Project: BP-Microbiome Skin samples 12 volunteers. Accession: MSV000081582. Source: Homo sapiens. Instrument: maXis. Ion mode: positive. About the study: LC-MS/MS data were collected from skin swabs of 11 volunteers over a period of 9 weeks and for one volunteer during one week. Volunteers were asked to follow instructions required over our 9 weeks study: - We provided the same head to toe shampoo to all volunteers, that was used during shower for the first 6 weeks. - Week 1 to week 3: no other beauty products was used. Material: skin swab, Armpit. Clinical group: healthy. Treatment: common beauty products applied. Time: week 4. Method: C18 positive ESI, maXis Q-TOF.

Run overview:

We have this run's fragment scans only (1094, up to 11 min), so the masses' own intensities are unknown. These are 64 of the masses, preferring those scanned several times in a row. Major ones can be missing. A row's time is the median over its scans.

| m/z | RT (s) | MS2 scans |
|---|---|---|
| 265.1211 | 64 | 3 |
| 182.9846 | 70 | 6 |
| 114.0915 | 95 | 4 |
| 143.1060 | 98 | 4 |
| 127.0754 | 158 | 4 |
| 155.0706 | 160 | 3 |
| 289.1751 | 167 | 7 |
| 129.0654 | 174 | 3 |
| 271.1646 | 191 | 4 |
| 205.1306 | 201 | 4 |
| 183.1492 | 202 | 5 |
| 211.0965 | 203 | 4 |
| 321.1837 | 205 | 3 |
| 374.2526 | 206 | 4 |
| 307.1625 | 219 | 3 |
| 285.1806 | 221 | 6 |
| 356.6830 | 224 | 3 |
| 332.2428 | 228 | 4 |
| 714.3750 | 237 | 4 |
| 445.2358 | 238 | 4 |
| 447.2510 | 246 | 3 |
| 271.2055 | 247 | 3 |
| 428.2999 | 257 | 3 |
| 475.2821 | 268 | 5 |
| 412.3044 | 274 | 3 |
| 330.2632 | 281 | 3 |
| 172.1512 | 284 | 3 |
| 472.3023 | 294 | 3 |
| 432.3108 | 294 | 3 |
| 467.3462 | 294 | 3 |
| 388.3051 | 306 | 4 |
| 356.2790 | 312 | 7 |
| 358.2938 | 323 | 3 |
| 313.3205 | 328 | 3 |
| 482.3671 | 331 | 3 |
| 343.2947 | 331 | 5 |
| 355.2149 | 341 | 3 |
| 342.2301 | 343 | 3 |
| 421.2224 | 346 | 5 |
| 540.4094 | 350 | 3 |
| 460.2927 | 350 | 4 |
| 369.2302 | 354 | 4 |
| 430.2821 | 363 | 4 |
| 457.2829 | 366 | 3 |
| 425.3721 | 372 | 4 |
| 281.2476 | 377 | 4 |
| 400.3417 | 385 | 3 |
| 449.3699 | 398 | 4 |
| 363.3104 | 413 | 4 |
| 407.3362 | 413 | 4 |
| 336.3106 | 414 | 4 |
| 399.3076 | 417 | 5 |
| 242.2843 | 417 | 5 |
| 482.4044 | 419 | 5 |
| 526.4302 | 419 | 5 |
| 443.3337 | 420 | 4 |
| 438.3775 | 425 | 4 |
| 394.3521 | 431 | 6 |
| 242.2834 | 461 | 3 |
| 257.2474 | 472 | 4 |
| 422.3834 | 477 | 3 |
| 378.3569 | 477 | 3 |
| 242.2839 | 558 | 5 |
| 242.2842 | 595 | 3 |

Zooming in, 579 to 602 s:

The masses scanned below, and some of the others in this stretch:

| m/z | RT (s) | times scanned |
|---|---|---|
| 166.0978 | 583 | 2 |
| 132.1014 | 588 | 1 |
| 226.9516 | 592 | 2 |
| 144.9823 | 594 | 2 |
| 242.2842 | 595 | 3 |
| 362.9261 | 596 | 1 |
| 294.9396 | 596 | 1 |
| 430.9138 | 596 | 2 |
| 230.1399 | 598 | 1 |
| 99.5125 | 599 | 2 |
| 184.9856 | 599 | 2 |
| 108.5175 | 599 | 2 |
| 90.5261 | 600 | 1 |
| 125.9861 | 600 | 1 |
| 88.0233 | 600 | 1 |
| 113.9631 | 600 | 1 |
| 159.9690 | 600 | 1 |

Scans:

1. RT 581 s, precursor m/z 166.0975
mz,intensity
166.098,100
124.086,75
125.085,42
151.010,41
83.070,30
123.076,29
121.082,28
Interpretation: Tentative composition C8H12N3O+. A better scan would help confirm this.

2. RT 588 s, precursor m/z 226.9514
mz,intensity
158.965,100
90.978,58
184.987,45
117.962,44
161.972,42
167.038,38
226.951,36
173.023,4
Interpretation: Likely salt cluster ion.

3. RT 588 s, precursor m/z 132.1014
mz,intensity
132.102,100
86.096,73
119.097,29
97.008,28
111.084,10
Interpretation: Ion C6H14NO2+, likely [M+H]+ of C6H13NO2; structure open. Class: Carboxylic acids and derivatives.
Peak assignments:
- m/z 86.096 C5H12N+ (CH2O2 lost)
- m/z 132.102 C6H14NO2+ precursor
Ranked candidates for C6H13NO2 [M+H]+:
- Leucine, CC(C)CC(N)C(=O)O, p=0.26
- Isoleucine, CCC(C)C(N)C(=O)O, p=0.05
- not listed, p=0.69

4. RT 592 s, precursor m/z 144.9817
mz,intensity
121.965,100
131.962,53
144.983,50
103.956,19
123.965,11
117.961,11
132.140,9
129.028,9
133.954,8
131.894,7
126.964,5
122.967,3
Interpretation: Likely inorganic or metal-containing ion.

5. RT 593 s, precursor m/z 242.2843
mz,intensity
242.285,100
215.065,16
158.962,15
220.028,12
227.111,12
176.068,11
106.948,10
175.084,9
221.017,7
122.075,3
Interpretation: Tentative composition C16H36N+.

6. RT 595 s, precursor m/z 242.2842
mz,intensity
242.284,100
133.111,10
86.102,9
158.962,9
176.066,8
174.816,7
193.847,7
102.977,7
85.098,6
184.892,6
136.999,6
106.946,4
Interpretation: Tentative composition C16H36N+.

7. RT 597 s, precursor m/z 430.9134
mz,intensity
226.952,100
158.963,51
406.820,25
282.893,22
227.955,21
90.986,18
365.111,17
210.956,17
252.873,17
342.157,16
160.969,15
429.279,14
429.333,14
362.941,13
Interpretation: Likely salt cluster ion. A better scan would help confirm this.

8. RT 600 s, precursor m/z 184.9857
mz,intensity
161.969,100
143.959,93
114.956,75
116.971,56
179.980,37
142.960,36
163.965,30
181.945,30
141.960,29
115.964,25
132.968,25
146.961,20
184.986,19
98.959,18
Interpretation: Likely inorganic or metal-containing ion. A better scan would help confirm this.

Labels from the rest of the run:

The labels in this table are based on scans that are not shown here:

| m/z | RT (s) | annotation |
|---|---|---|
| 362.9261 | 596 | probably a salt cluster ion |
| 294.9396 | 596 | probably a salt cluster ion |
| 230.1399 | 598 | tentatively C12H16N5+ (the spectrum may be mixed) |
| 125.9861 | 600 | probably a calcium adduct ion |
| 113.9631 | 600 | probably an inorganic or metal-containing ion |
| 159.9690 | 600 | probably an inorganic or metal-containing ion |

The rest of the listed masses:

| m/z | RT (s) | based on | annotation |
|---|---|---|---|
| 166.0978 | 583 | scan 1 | tentatively C8H12N3O+ |
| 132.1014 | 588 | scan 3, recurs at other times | probably C6H13NO2 [M+H]+ (perhaps background, or a peak's tail) |
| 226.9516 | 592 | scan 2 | probably a salt cluster ion |
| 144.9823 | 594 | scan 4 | probably an inorganic or metal-containing ion |
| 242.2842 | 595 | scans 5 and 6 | tentatively C16H36N+ |
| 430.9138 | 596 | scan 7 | probably a salt cluster ion |
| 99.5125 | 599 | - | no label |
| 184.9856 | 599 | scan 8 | probably an inorganic or metal-containing ion |
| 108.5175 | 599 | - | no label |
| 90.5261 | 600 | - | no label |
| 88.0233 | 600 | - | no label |